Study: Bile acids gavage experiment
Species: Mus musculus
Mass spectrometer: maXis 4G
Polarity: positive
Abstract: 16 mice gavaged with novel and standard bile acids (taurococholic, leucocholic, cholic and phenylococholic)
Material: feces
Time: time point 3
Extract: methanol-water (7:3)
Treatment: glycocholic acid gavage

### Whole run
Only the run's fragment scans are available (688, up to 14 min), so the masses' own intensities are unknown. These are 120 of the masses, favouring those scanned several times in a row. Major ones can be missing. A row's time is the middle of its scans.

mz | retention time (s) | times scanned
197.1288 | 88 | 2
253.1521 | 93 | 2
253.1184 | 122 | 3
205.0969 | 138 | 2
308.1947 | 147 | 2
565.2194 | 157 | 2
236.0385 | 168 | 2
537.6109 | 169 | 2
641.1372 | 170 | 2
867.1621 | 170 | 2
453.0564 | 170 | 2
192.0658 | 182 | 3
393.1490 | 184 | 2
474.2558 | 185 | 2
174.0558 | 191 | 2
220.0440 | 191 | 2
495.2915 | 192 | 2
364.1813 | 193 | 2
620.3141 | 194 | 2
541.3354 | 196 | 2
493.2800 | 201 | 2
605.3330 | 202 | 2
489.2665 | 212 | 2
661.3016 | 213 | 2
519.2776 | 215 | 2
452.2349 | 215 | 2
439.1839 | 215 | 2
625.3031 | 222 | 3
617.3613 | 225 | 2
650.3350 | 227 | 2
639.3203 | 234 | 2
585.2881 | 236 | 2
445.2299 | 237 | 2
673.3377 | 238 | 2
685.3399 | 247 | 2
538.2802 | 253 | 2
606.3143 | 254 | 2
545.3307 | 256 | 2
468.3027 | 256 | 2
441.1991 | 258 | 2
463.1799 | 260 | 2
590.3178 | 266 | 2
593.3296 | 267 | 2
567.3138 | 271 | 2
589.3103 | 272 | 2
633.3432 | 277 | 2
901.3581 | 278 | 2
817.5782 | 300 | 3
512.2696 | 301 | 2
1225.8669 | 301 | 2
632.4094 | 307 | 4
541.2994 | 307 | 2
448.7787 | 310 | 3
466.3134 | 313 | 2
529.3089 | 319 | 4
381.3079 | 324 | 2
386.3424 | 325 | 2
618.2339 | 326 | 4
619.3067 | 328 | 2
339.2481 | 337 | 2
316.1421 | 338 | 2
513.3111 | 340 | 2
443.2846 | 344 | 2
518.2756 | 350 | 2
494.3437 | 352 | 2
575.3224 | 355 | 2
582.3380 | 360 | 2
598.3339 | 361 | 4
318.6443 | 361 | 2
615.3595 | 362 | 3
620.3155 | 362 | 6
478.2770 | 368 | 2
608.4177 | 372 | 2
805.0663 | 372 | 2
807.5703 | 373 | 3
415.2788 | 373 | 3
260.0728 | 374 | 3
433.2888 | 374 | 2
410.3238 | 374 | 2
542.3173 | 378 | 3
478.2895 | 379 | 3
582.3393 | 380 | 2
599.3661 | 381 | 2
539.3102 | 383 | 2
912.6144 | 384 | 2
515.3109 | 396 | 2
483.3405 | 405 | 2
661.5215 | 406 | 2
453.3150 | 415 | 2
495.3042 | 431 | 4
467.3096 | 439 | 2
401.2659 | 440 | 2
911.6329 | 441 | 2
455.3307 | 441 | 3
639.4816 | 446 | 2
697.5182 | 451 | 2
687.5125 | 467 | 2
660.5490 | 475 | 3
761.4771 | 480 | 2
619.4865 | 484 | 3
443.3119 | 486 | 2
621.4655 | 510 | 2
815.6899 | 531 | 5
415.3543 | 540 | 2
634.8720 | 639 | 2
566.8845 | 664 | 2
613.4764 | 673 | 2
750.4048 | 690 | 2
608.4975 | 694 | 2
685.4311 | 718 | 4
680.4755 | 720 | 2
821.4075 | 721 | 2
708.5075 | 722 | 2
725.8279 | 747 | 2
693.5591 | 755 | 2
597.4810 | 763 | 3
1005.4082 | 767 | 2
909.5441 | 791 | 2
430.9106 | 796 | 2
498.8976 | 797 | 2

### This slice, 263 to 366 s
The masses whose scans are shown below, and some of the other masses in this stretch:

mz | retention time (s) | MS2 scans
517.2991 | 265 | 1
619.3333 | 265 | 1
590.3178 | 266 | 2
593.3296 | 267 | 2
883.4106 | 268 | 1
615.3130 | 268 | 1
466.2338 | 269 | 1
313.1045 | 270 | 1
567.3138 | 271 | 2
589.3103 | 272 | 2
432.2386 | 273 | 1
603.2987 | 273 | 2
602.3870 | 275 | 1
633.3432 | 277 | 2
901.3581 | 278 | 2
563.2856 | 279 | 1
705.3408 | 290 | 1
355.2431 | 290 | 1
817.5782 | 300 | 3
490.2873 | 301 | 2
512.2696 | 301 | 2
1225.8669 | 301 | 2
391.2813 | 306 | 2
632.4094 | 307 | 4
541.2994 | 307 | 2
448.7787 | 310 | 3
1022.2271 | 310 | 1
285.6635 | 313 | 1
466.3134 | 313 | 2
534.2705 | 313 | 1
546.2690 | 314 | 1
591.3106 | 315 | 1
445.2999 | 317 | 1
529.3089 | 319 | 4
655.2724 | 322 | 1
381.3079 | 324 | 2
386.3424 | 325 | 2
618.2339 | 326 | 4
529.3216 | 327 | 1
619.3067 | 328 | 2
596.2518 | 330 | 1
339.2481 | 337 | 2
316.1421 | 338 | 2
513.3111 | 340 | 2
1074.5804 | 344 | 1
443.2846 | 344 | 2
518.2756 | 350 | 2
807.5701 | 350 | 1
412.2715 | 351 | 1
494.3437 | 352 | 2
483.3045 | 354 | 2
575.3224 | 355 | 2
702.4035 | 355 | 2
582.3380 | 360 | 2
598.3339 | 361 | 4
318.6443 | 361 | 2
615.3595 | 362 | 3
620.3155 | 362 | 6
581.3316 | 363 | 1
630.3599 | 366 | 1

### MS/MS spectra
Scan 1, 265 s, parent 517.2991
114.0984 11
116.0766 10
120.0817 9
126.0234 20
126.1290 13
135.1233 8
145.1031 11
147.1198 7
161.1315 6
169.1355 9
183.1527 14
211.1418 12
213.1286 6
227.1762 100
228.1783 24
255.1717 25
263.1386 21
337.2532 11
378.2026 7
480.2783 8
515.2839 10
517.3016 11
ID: Low-mass fragments fit 126.1290 C8H16N+, 120.0817 C8H10N+.

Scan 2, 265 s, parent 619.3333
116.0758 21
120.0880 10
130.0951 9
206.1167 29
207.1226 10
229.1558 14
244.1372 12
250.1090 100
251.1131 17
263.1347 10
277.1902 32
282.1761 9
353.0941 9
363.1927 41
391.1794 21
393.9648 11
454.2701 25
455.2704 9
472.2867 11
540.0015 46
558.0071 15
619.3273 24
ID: Best ion formula, uncertain: C31H47N4O9+. A better scan would help confirm this. Estimated probability 0.69.
Peak assignments:
  229.1558 C11H21N2O3+
  250.1090 C13H16NO4+
  263.1347 C9H19N4O5+
  277.1902 C16H25N2O2+
  363.1927 C19H27N2O5+
  454.2701 C26H36N3O4+

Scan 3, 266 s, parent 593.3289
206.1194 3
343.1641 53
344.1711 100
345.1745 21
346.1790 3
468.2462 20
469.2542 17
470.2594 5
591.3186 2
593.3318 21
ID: Ion C33H45N4O6+, likely [M+H]+ of C33H44N4O6; structure open. Estimated probability 0.73. Class: Tetrapyrroles and derivatives.
Possible structures for C33H44N4O6 [M+H]+ (probability):
  CCC1=C(C)C(Cc2[nH]c(C=C3N=C(CC4NC(=O)C(C)C4CC)C(C)=C3CCC(=O)O)c(CCC(=O)O)c2C)NC1=O (in silico), p=0.16
  none of these, p=0.84

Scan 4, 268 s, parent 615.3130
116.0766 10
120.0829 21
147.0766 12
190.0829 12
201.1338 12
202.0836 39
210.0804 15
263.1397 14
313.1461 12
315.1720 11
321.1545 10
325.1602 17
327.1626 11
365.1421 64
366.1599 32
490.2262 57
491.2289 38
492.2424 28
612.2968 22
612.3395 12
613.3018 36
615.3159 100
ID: Comes out with scan 3, and the two masses fit one molecule, C33H44N4O6, as [M+H]+ there and [M+Na]+ here. The ion is then C33H44N4NaO6+.
Peak assignments:
  147.0766 C5H11N2O3+
  210.0804 C13H10N2O+•
  365.1421 C14H22N4NaO6+
  366.1599 C22H21N3NaO+
  490.2262 C29H32NO6+
  615.3159 C33H44N4NaO6+ precursor

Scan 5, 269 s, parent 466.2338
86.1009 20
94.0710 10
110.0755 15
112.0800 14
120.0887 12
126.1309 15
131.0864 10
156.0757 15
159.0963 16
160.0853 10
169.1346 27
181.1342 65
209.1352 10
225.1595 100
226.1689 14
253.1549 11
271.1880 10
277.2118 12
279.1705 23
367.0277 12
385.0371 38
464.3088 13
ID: Ion C23H36N3O5S+, likely [M+H]+ of C23H35N3O5S; structure open. A better scan would help confirm this. Estimated probability 0.85.
Peak assignments:
  131.0864 C10H11+
  159.0963 C7H15N2S+
  169.1346 C9H17N2O+
  181.1342 C10H17N2O+
  209.1352 C13H21S+
  225.1595 C12H21N2O2+
  253.1549 C13H21N2O3+
  277.2118 C13H29N2O4+
  279.1705 C15H23N2O3+

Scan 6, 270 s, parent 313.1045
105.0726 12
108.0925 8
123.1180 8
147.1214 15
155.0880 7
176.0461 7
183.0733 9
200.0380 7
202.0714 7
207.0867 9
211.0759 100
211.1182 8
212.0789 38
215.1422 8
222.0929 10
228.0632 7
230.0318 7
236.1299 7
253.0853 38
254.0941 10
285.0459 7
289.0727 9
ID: Ion C18H17O5+, likely [M+H]+ of C18H16O5; structure open. Estimated probability 0.80.
Peak assignments:
  211.0759 C14H11O2+
  253.0853 C16H13O3+ (C2H4O2 lost)
  254.0941 C16H14O3+•

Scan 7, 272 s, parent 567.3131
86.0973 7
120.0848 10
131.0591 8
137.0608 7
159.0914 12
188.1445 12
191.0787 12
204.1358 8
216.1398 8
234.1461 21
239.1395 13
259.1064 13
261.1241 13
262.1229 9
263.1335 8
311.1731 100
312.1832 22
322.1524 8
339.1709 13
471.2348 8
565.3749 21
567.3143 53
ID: Best ion formula, uncertain: C30H47O10+. Another ion of the same compound would help confirm this.

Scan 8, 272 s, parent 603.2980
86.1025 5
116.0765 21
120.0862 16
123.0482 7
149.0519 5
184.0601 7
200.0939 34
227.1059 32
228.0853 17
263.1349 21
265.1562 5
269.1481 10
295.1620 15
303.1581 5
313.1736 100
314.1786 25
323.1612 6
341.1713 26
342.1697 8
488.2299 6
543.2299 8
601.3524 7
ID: Ion C30H43N4O9+, likely [M+H]+ of C30H42N4O9; structure open. A better scan would help confirm this. Estimated probability 0.86.
Peak assignments:
  184.0601 C8H10NO4+
  200.0939 C12H12N2O+•
  227.1059 C15H15O2+
  263.1349 C9H19N4O5+
  265.1562 C14H21N2O3+
  295.1620 C10H23N4O6+
  323.1612 C16H23N2O5+
  341.1713 C16H25N2O6+
  342.1697 C20H24NO4+
  488.2299 C26H34NO8+

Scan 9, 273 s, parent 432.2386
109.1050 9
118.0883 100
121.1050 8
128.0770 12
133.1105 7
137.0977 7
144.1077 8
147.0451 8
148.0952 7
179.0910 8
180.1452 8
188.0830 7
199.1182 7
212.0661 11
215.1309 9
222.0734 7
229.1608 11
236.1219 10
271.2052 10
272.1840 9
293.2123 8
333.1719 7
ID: Losses from the precursor: C8H13NO5 to 229.1608.

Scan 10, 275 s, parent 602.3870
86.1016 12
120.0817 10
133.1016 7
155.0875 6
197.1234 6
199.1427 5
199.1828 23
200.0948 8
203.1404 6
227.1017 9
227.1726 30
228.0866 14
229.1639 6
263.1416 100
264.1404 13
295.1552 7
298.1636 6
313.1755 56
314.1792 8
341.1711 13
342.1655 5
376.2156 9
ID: Ion C32H52N5O6+, likely [M+H]+ of C32H51N5O6; structure open. Estimated probability 0.89. Class: Polypeptides.
Peak assignments:
  120.0817 C8H10N+
  133.1016 C10H13+
  197.1234 C5H17N4O4+
  203.1404 C9H19N2O3+
  264.1404 C18H18NO+
  313.1755 C15H25N2O5+
  341.1711 C16H25N2O6+
  342.1655 C15H24N3O6+

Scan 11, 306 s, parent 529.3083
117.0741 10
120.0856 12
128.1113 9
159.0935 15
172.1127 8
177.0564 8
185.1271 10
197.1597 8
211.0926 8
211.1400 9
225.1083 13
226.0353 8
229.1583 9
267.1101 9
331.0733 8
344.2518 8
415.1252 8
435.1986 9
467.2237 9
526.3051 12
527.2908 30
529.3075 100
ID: Low-mass fragments fit 172.1127 C12H14N+.

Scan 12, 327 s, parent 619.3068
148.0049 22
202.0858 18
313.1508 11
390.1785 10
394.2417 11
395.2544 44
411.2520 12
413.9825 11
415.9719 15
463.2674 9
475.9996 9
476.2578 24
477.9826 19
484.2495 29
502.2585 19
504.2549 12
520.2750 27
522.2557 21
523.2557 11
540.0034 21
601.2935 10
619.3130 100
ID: Formula candidates: C32H42F3N4O5+ 0.09.

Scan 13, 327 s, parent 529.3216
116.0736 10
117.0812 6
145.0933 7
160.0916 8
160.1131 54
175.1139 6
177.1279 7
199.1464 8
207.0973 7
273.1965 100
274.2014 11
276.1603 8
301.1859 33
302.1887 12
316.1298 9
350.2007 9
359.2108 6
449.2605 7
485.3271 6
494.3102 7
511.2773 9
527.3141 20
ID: Low-mass fragments fit 160.1131 C11H14N+.

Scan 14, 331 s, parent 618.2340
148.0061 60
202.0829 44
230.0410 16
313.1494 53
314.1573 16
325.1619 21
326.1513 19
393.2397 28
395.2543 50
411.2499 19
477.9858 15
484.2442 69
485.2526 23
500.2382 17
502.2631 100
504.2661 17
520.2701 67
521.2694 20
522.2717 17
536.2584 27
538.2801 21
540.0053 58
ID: Best ion formula, uncertain: C26H45NNaO10S2+. Estimated probability 0.83. Class: Steroids and steroid derivatives.
Peak assignments:
  148.0061 C4H6NO3S+
  202.0829 C10H13NNaO2+
  484.2442 C21H42NO7S2+
  485.2526 C23H42NaO7S+
  520.2701 C26H43NNaO6S+ (H2O4S lost)
  521.2694 C26H42NaO9+ (H3NOS2 lost)
  538.2801 C26H45NNaO7S+ (SO3 lost)

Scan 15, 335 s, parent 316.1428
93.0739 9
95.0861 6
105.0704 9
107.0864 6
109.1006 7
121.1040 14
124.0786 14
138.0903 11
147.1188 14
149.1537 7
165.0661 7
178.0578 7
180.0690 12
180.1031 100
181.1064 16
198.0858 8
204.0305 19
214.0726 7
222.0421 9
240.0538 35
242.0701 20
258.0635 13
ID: Low-mass fragments fit 107.0864 C8H11+, 105.0704 C8H9+, 95.0861 C7H11+.

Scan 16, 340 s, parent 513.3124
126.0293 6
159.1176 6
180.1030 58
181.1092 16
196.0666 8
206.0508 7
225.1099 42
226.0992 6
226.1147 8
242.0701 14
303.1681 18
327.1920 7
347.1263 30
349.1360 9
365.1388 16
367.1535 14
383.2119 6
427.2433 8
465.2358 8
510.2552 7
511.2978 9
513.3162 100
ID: Low-mass fragments fit 159.1176 C12H15+.

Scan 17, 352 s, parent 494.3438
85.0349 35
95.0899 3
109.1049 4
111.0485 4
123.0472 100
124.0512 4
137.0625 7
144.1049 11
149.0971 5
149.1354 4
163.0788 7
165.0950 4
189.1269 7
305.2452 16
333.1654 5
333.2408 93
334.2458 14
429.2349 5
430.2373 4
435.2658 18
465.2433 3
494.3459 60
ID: Best ion formula, uncertain: C28H48NO6+.

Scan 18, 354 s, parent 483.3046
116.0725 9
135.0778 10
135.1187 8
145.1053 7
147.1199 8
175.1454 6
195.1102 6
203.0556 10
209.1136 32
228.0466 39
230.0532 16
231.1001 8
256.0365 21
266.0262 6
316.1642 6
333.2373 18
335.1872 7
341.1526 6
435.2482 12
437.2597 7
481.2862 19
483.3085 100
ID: Best ion formula, uncertain: C28H44NaO5+. Another ion of the same compound would help confirm this.

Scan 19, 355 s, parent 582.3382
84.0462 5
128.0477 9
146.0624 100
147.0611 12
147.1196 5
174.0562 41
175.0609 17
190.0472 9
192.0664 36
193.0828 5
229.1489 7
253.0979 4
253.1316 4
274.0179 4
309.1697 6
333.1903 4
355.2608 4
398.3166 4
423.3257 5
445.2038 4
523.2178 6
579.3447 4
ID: The ion is C34H48NO7+. A better scan would help confirm this. Some main peaks are unassigned, so the spectrum may be mixed.

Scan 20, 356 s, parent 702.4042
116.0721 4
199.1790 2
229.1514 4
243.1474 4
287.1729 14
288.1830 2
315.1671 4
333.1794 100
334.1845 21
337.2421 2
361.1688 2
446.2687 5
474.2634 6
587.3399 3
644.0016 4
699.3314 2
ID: Not annotated.

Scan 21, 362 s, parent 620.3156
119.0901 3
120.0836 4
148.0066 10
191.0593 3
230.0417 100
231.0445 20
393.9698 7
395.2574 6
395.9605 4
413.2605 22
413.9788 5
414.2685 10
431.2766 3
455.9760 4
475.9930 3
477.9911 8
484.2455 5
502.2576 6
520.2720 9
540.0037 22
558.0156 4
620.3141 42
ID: Formula candidates: C29H51NO11P+ 0.19.

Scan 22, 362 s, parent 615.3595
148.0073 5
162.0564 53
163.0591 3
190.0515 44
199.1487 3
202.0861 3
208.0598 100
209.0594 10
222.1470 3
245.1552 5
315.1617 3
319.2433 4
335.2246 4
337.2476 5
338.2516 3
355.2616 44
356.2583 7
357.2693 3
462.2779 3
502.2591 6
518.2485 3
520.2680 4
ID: Best ion formula, uncertain: C34H51N2O8+. Estimated probability 0.65. Class: Steroids and steroid derivatives.
Peak assignments:
  162.0564 C9H8NO2+
  190.0515 C10H8NO3+
  208.0598 C10H10NO4+
  209.0594 C14H9O2+
  245.1552 C16H21O2+
  337.2476 C19H33N2O3+
  356.2583 C23H34NO2+
  502.2591 C31H36NO5+

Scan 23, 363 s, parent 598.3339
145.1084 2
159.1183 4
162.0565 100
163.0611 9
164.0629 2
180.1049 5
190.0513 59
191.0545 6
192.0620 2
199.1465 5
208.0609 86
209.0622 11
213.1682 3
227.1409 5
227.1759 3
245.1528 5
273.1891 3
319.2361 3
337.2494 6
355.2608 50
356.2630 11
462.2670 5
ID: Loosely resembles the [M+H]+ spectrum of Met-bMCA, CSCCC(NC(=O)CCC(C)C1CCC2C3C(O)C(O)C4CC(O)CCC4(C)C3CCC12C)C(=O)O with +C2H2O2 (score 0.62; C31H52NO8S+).

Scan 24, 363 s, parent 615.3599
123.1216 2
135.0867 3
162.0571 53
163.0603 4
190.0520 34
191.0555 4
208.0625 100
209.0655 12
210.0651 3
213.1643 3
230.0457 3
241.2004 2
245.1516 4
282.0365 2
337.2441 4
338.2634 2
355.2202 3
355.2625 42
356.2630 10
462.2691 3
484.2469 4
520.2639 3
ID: Best ion formula, uncertain: C34H51N2O8+. Estimated probability 0.65. Class: Steroids and steroid derivatives.
Peak assignments:
  208.0625 C13H8N2O+•
  355.2625 C24H35O2+
  484.2469 C31H34NO4+

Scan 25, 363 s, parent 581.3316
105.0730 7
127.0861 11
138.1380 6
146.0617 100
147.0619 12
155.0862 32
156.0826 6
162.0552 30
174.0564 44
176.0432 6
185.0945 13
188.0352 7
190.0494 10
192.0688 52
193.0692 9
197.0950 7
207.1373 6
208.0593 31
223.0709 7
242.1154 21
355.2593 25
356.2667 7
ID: Low-mass fragments fit 155.0862 C12H11+.

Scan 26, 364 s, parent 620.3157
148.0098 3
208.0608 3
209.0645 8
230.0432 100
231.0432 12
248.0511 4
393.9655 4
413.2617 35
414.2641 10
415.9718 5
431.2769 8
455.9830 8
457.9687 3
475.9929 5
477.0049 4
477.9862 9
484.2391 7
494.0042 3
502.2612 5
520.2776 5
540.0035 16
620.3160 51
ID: Formula candidates: C29H51NO11P+ 0.13.

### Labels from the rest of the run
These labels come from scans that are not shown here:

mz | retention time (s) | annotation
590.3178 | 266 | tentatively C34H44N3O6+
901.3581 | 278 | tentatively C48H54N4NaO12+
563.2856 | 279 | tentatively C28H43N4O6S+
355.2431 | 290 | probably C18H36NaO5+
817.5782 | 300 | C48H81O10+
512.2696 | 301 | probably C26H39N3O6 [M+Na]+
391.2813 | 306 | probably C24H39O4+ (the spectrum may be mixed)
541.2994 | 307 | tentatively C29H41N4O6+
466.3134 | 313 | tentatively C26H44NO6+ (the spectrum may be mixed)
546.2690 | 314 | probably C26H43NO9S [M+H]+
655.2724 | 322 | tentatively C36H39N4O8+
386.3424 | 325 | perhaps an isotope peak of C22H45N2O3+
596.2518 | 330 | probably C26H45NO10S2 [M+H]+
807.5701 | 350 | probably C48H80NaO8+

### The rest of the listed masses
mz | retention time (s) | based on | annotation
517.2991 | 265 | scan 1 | no label
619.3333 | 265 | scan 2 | tentatively C31H47N4O9+
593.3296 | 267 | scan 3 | probably C33H44N4O6 [M+H]+
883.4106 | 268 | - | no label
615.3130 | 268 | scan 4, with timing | probably [M+Na]+ of the molecule that gives 593.3296 (C33H44N4O6)
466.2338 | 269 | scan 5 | probably C23H35N3O5S [M+H]+
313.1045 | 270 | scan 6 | probably C18H16O5 [M+H]+
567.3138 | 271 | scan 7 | tentatively C30H47O10+
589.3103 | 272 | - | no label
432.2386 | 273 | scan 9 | no label
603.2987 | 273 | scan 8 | probably C30H42N4O9 [M+H]+
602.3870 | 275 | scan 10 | probably C32H51N5O6 [M+H]+
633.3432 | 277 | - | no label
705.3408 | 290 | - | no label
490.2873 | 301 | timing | probably [M+H]+ of the molecule that gives 512.2696 (C26H39N3O6)
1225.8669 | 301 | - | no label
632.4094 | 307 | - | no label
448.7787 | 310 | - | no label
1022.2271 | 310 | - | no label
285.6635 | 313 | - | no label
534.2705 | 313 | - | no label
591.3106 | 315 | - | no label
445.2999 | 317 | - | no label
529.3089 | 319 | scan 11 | no label
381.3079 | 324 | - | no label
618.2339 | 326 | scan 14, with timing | probably [M+Na]+ of the molecule that gives 596.2518 (C26H45NO10S2)
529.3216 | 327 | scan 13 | no label
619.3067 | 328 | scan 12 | no label
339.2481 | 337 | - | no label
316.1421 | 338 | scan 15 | no label
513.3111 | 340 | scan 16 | no label
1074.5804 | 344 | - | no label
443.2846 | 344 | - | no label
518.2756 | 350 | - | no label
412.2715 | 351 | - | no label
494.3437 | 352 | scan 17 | tentatively C28H48NO6+
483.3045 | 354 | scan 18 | tentatively C28H44NaO5+
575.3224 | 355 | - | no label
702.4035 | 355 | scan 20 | no label
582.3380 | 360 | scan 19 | probably C34H48NO7+ (the spectrum may be mixed)
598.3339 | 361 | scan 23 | no label
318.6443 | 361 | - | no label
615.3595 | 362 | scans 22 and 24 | tentatively C34H51N2O8+
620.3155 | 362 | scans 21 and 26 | no label
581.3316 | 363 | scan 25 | no label
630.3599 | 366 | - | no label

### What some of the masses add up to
- At 267 s, 2 masses probably come from one molecule, C33H44N4O6: 593.3296 [M+H]+ and 615.3130 [M+Na]+.
- At 301 s, 2 masses probably come from one molecule, C26H39N3O6: 512.2696 [M+Na]+ and 490.2873 [M+H]+.
- At 330 s, 2 masses probably come from one molecule, C26H45NO10S2: 596.2518 [M+H]+ and 618.2339 [M+Na]+.